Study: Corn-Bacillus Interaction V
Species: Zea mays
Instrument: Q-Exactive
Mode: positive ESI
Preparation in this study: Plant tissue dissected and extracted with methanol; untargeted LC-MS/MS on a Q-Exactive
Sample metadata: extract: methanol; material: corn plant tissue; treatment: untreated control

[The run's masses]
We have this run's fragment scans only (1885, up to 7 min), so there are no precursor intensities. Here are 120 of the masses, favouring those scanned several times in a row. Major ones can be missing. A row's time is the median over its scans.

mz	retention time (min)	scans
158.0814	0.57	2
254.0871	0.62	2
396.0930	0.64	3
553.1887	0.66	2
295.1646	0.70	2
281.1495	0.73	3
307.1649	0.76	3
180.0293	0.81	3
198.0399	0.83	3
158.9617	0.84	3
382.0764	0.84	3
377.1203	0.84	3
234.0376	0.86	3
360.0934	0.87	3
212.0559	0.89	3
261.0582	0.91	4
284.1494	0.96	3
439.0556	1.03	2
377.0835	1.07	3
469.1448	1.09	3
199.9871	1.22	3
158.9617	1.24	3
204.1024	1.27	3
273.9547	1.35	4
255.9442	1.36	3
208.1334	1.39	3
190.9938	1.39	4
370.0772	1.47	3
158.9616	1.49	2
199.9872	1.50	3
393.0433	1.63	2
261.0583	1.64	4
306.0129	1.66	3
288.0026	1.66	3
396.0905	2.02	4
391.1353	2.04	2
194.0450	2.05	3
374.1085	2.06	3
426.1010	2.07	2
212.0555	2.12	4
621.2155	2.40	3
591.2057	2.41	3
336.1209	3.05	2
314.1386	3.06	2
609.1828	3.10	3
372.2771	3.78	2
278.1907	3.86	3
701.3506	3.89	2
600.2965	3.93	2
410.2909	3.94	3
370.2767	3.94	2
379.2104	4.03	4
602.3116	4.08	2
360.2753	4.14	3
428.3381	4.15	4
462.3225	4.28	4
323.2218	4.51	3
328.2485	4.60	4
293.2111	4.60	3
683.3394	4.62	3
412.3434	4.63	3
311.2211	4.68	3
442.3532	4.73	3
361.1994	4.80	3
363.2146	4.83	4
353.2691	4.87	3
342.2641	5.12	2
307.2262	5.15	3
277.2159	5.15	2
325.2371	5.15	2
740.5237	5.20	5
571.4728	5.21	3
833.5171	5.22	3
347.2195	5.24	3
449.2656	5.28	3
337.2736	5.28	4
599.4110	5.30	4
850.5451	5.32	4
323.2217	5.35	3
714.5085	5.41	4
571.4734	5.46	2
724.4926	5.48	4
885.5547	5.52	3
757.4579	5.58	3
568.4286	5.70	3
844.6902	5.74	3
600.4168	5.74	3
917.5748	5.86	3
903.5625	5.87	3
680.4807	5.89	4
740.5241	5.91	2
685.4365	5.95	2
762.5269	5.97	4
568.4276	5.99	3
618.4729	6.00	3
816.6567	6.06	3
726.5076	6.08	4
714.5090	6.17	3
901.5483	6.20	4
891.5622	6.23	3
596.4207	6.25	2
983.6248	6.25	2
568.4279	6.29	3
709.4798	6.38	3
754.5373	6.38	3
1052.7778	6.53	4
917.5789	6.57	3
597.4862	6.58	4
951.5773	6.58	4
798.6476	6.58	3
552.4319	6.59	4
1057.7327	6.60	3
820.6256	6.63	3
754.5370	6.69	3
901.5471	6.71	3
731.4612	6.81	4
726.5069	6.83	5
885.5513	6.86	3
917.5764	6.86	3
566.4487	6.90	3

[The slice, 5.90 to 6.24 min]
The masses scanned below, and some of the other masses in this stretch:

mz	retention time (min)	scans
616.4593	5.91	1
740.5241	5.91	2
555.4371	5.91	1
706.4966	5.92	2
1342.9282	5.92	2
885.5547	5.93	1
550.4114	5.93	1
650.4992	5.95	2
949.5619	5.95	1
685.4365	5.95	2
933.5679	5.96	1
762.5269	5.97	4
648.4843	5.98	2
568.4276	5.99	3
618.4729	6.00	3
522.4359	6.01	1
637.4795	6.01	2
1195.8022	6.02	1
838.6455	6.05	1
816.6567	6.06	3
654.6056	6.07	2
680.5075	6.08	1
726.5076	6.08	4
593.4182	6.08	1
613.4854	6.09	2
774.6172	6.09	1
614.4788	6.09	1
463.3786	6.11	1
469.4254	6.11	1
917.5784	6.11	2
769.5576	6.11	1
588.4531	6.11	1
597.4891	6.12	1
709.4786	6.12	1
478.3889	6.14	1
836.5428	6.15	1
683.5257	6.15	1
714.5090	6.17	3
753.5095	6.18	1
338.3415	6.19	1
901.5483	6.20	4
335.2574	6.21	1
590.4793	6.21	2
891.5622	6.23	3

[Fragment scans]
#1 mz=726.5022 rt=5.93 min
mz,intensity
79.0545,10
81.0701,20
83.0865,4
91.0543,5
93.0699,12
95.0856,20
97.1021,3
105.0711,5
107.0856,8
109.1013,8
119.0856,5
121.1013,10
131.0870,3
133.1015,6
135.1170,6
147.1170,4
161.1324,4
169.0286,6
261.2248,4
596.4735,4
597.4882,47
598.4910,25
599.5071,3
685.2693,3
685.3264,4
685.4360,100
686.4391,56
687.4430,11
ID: Best ion formula, uncertain: C40H73NO8P+. Some main peaks are unassigned, so the spectrum may be mixed.

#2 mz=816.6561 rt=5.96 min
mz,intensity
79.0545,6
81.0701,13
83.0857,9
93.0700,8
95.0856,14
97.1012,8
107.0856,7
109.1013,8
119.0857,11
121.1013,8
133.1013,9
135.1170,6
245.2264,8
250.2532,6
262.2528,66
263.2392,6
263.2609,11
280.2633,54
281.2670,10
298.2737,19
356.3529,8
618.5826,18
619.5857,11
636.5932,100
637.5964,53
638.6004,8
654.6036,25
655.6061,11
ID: Tentatively the lipid HexCer 40:1;O4 (C46H89NO10, [M+H]+).
Peak assignments: 79.0545 C6H7+; 81.0701 C6H9+; 83.0857 C6H11+; 93.0700 C7H9+; 95.0856 C7H11+; 97.1012 C7H13+; 107.0856 C8H11+; 109.1013 C8H13+; 119.0857 C9H11+; 121.1013 C9H13+; 133.1013 C10H13+; 135.1170 C10H15+; 245.2264 C18H29+; 250.2532 C17H32N+; 262.2528 C18H32N+; 280.2633 C18H34NO+; 298.2737 C18H36NO2+; 356.3529 C22H46NO2+; 618.5826 C40H76NO3+; 619.5857 C44H75O+; 636.5932 C40H78NO4+; 637.5964 C44H77O2+; 654.6036 C40H80NO5+

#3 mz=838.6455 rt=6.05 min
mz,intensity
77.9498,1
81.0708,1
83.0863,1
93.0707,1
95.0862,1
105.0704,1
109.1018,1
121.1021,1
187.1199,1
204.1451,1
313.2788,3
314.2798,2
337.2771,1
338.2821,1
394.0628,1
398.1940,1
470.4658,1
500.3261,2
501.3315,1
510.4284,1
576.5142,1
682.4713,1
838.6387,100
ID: Low-mass fragments fit 121.1021 C9H13+, 109.1018 C8H13+, 105.0704 C8H9+, 95.0862 C7H11+, 93.0707 C7H9+, 83.0863 C6H11+, 81.0708 C6H9+.

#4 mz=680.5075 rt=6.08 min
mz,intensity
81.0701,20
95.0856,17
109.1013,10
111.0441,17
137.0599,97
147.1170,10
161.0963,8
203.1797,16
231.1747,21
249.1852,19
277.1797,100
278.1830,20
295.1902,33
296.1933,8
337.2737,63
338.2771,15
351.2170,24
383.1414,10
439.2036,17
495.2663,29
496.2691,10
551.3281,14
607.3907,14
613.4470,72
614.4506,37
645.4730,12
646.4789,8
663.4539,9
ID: C39H70NO8+; most likely C39H66O8 as [M+NH4]+. No structure assigned.
Peak assignments: 81.0701 C6H9+; 95.0856 C7H11+; 109.1013 C8H13+; 111.0441 C6H7O2+; 137.0599 C8H9O2+; 147.1170 C11H15+; 161.0963 C11H13O+; 203.1797 C15H23+; 231.1747 C16H23O+; 249.1852 C16H25O2+; 277.1797 C17H25O3+; 295.1902 C17H27O4+; 337.2737 C21H37O3+; 351.2170 C20H31O5+; 613.4470 C38H61O6+; 614.4506 C38H62O6+•; 645.4730 C39H65O7+

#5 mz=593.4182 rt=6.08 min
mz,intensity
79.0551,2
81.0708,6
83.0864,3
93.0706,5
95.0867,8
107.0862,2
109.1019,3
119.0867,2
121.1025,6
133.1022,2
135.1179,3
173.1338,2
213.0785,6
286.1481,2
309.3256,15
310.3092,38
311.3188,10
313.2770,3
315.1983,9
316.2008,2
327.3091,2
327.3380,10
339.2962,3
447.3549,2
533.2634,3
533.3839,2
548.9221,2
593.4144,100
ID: Low-mass fragments fit 135.1179 C10H15+, 133.1022 C10H13+, 109.1019 C8H13+, 107.0862 C8H11+, 93.0706 C7H9+, 83.0864 C6H11+, 81.0708 C6H9+.

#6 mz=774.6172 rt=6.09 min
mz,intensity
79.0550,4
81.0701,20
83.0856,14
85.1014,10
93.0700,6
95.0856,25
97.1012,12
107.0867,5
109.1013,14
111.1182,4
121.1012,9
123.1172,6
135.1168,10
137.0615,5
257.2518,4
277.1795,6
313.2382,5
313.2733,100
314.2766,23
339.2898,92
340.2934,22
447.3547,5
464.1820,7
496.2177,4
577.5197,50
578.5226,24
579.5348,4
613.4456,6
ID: Low-mass fragments fit 135.1168 C10H15+, 123.1172 C9H15+, 121.1012 C9H13+, 109.1013 C8H13+, 97.1012 C7H13+, 95.0856 C7H11+, 93.0700 C7H9+, 85.1014 C6H13+, 83.0856 C6H11+, 81.0701 C6H9+.

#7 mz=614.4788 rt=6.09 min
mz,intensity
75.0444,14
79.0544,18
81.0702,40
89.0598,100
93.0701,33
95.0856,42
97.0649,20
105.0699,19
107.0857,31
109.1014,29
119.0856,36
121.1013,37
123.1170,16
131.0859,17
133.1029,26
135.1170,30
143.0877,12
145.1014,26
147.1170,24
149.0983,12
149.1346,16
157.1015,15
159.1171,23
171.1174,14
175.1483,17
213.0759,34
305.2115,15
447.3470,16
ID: Ranked ion formulas (unconfirmed): C38H64NO5+, score 0.57. The first would be C38H60O5 as [M+NH4]+. Under C38H64NO5+: fragments: 447.3470 C28H47O4+, 305.2115 C19H29O3+, 213.0759 C10H13O5+, 175.1483 C13H19+, 171.1174 C13H15+, 159.1171 C12H15+, 157.1015 C12H13+, 147.1170 C11H15+, 145.1014 C11H13+, 135.1170 C10H15+, 131.0859 C10H11+, 123.1170 C9H15+, 121.1013 C9H13+, 119.0856 C9H11+, 109.1014 C8H13+, 107.0857 C8H11+, 105.0699 C8H9+, 97.0649 C6H9O+, 95.0856 C7H11+, 93.0701 C7H9+, 81.0702 C6H9+, 79.0544 C6H7+, 75.0444 C3H7O2+.

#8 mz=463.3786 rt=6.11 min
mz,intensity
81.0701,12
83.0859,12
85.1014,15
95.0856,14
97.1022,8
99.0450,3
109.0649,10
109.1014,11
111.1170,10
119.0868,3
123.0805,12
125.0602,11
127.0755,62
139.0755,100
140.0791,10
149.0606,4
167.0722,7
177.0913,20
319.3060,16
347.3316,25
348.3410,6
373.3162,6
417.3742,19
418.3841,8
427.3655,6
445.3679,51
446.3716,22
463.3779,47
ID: The ion is C29H51O4+.
Peak assignments: 81.0701 C6H9+; 83.0859 C6H11+; 85.1014 C6H13+; 95.0856 C7H11+; 97.1022 C7H13+; 109.0649 C7H9O+; 109.1014 C8H13+; 111.1170 C8H15+; 123.0805 C8H11O+; 125.0602 C7H9O2+; 127.0755 C7H11O2+; 139.0755 C8H11O2+; 149.0606 C9H9O2+; 177.0913 C11H13O2+; 347.3316 C24H43O+; 417.3742 C28H49O2+; 445.3679 C29H49O3+; 463.3779 precursor

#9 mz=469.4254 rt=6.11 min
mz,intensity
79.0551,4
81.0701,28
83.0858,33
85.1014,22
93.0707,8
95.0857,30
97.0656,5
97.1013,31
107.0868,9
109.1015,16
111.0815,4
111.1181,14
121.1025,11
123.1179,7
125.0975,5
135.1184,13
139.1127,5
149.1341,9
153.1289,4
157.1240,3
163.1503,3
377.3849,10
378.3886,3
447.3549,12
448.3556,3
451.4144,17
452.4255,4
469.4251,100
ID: Tentatively the lipid MG 26:1 (C29H56O4, [M+H]+).
Peak assignments: 79.0551 C6H7+; 81.0701 C6H9+; 83.0858 C6H11+; 85.1014 C6H13+; 93.0707 C7H9+; 95.0857 C7H11+; 97.0656 C6H9O+; 97.1013 C7H13+; 109.1015 C8H13+; 111.0815 C7H11O+; 123.1179 C9H15+; 139.1127 C9H15O+; 451.4144 C29H55O3+; 469.4251 precursor

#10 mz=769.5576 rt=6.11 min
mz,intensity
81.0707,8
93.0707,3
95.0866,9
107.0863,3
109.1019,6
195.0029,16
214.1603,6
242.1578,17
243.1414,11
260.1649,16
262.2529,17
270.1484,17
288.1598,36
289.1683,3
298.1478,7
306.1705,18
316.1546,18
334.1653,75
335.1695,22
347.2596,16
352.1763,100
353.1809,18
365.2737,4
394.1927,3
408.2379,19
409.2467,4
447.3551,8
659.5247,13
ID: Low-mass fragments fit 109.1019 C8H13+, 95.0866 C7H11+, 81.0707 C6H9+.

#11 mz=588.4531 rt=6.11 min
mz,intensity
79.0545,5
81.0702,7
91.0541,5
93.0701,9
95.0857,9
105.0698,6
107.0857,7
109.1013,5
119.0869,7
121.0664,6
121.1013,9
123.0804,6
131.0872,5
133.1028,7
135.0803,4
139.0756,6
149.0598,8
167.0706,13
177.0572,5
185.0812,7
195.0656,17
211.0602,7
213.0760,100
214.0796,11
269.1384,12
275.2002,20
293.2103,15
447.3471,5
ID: Low-mass fragments fit 121.1013 C9H13+, 109.1013 C8H13+, 107.0857 C8H11+, 105.0698 C8H9+, 95.0857 C7H11+, 93.0701 C7H9+, 81.0702 C6H9+.

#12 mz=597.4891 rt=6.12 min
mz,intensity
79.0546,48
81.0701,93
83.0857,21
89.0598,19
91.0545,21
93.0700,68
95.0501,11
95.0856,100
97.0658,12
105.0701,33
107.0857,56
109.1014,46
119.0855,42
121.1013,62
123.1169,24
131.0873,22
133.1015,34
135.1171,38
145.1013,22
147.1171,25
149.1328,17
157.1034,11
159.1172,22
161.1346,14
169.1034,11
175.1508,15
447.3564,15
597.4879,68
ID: The ion is C39H65O4+.
Peak assignments: 79.0546 C6H7+; 81.0701 C6H9+; 83.0857 C6H11+; 91.0545 C7H7+; 93.0700 C7H9+; 95.0501 C6H7O+; 95.0856 C7H11+; 97.0658 C6H9O+; 105.0701 C8H9+; 107.0857 C8H11+; 109.1014 C8H13+; 119.0855 C9H11+; 121.1013 C9H13+; 123.1169 C9H15+; 133.1015 C10H13+; 135.1171 C10H15+; 145.1013 C11H13+; 147.1171 C11H15+; 149.1328 C11H17+; 159.1172 C12H15+; 597.4879 precursor

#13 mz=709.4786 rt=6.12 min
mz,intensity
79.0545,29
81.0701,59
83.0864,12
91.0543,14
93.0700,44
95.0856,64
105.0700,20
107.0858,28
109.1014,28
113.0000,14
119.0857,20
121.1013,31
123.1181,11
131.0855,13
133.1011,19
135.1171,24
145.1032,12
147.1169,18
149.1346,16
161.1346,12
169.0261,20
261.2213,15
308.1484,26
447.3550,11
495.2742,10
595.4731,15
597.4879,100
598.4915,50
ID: Tentatively CCC=CCC=CCC=CCCCCCCCC(=O)OC(COC(=O)CCCCCCCC=CCC=CCCCCC)COP(=O)(O)OC or a related isomer (C40H69O8P, [M+H]+).
Peak assignments: 79.0545 C6H7+; 81.0701 C6H9+; 83.0864 C6H11+; 91.0543 C7H7+; 93.0700 C7H9+; 95.0856 C7H11+; 105.0700 C8H9+; 107.0858 C8H11+; 109.1014 C8H13+; 113.0000 CH6O4P+; 119.0857 C9H11+; 121.1013 C9H13+; 131.0855 C10H11+; 133.1011 C10H13+; 135.1171 C10H15+; 147.1169 C11H15+; 169.0261 C4H10O5P+; 261.2213 C18H29O+; 597.4879 C39H65O4+

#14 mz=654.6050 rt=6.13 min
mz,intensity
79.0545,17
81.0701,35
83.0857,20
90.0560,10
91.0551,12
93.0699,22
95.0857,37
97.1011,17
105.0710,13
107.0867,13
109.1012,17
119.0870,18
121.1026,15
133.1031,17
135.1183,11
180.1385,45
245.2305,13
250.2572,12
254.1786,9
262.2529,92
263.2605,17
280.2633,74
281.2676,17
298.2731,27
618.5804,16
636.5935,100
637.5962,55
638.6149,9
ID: The ion is C40H80NO5+.
Peak assignments: 79.0545 C6H7+; 81.0701 C6H9+; 83.0857 C6H11+; 90.0560 C3H8NO2+; 91.0551 C7H7+; 93.0699 C7H9+; 95.0857 C7H11+; 97.1011 C7H13+; 105.0710 C8H9+; 109.1012 C8H13+; 180.1385 C11H18NO+; 262.2529 C18H32N+; 280.2633 C18H34NO+; 298.2731 C18H36NO2+; 618.5804 C40H76NO3+; 636.5935 C40H78NO4+

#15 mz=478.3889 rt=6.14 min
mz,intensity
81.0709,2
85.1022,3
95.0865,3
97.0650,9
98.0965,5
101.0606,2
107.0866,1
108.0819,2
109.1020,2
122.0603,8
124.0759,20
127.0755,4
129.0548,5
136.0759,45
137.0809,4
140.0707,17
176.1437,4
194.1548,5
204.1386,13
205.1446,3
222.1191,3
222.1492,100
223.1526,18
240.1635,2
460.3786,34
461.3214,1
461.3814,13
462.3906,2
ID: The ion is C29H52NO4+.
Peak assignments: 97.0650 C6H9O+; 98.0965 C6H12N+; 122.0603 C7H8NO+; 124.0759 C7H10NO+; 129.0548 C6H9O3+; 136.0759 C8H10NO+; 140.0707 C7H10NO2+; 176.1437 C12H18N+; 194.1548 C12H20NO+; 204.1386 C13H18NO+; 222.1492 C13H20NO2+; 460.3786 C29H50NO3+

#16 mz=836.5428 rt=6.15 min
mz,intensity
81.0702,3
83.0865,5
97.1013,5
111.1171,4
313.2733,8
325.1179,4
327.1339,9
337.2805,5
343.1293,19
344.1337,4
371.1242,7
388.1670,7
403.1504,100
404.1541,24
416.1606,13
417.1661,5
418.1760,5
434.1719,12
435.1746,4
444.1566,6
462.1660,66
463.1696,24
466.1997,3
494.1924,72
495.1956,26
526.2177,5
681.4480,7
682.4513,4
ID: Best ion formula, uncertain: C46H79NO10P+. The call may need more than this one scan.
Peak assignments: 83.0865 C6H11+; 97.1013 C7H13+; 313.2733 C19H37O3+; 327.1339 C16H24O5P+; 343.1293 C16H24O6P+; 371.1242 C17H24O7P+; 388.1670 C21H27NO4P+; 416.1606 C22H27NO5P+; 434.1719 C22H29NO6P+; 444.1566 C23H27NO6P+; 462.1660 C20H31O10P+•; 494.1924 C24H33NO8P+; 526.2177 C25H37NO9P+; 681.4480 C38H66O8P+

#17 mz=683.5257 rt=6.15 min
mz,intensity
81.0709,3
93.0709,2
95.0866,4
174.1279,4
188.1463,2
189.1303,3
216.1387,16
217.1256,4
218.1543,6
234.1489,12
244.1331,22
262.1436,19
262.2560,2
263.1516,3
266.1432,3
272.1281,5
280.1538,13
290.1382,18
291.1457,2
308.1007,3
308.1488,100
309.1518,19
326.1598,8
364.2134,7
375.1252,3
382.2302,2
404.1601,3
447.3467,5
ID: Best ion formula, uncertain: C38H71N2O8+.
Peak assignments: 95.0866 C7H11+; 216.1387 C14H18NO+; 218.1543 C14H20NO+; 234.1489 C14H20NO2+; 244.1331 C15H18NO2+; 262.1436 C15H20NO3+; 272.1281 C16H18NO3+; 280.1538 C15H22NO4+; 290.1382 C16H20NO4+; 308.1488 C16H22NO5+; 326.1598 C16H24NO6+; 364.2134 C20H30NO5+; 447.3467 C28H47O4+

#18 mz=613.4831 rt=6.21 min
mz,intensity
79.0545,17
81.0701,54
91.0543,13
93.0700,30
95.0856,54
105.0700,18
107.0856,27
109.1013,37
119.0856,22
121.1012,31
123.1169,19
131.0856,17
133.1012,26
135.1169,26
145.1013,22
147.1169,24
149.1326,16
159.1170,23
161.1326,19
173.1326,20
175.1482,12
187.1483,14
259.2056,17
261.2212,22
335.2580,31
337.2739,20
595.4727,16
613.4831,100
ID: C39H65O5+; most likely C39H64O5 as [M+H]+. No structure assigned.
Peak assignments: 79.0545 C6H7+; 81.0701 C6H9+; 91.0543 C7H7+; 93.0700 C7H9+; 95.0856 C7H11+; 105.0700 C8H9+; 107.0856 C8H11+; 109.1013 C8H13+; 119.0856 C9H11+; 121.1012 C9H13+; 123.1169 C9H15+; 131.0856 C10H11+; 133.1012 C10H13+; 135.1169 C10H15+; 145.1013 C11H13+; 147.1169 C11H15+; 149.1326 C11H17+; 159.1170 C12H15+; 161.1326 C12H17+; 173.1326 C13H17+; 175.1482 C13H19+; 187.1483 C14H19+; 259.2056 C18H27O+; 261.2212 C18H29O+; 335.2580 C21H35O3+; 337.2739 C21H37O3+; 595.4727 C39H63O4+; 613.4831 precursor

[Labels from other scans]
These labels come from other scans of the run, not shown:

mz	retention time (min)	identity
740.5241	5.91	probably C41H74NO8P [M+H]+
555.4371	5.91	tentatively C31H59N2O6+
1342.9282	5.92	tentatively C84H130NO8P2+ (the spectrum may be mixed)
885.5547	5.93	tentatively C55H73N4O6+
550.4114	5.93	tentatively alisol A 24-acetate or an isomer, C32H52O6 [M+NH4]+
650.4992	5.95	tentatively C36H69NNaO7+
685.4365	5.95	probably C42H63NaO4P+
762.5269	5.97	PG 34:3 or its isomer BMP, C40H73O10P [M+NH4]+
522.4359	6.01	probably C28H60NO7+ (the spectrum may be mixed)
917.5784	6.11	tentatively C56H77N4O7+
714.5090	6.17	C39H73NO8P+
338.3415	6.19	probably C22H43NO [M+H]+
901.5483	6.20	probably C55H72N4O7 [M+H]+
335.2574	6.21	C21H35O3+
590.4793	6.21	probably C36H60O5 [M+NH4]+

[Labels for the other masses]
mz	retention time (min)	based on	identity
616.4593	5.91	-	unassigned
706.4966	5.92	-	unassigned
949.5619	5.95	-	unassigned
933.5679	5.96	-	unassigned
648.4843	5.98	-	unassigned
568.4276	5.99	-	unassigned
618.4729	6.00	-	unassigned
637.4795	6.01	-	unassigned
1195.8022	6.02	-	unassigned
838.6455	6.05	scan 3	unassigned
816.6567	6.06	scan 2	tentatively HexCer 40:1;O4, C46H89NO10 [M+H]+
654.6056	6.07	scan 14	C40H80NO5+
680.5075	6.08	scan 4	probably C39H66O8 [M+NH4]+
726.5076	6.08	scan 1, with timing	probably [M+NH4]+ of the molecule that gives 709.4786 (C40H69O8P)
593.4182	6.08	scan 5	unassigned
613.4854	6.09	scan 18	probably C39H64O5 [M+H]+
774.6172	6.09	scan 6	unassigned
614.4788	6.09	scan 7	unassigned
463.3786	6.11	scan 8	C29H51O4+
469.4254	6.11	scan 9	tentatively MG 26:1, C29H56O4 [M+H]+
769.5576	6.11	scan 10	unassigned
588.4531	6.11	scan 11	unassigned
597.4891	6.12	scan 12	C39H65O4+
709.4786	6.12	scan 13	tentatively CCC=CCC=CCC=CCCCCCCCC(=O)OC(COC(=O)CCCCCCCC=CCC=CCCCCC)COP(=O)(O)OC or an isomer, C40H69O8P [M+H]+
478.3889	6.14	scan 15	C29H52NO4+
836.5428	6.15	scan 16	tentatively C46H79NO10P+
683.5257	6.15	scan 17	tentatively C38H71N2O8+
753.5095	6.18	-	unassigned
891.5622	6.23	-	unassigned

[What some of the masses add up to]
- At 6.12 min, 2 masses probably come from one molecule, tentatively CCC=CCC=CCC=CCCCCCCCC(=O)OC(COC(=O)CCCCCCCC=CCC=CCCCCC)COP(=O)(O)OC or an isomer (C40H69O8P): 709.4786 [M+H]+ and 726.5076 [M+NH4]+.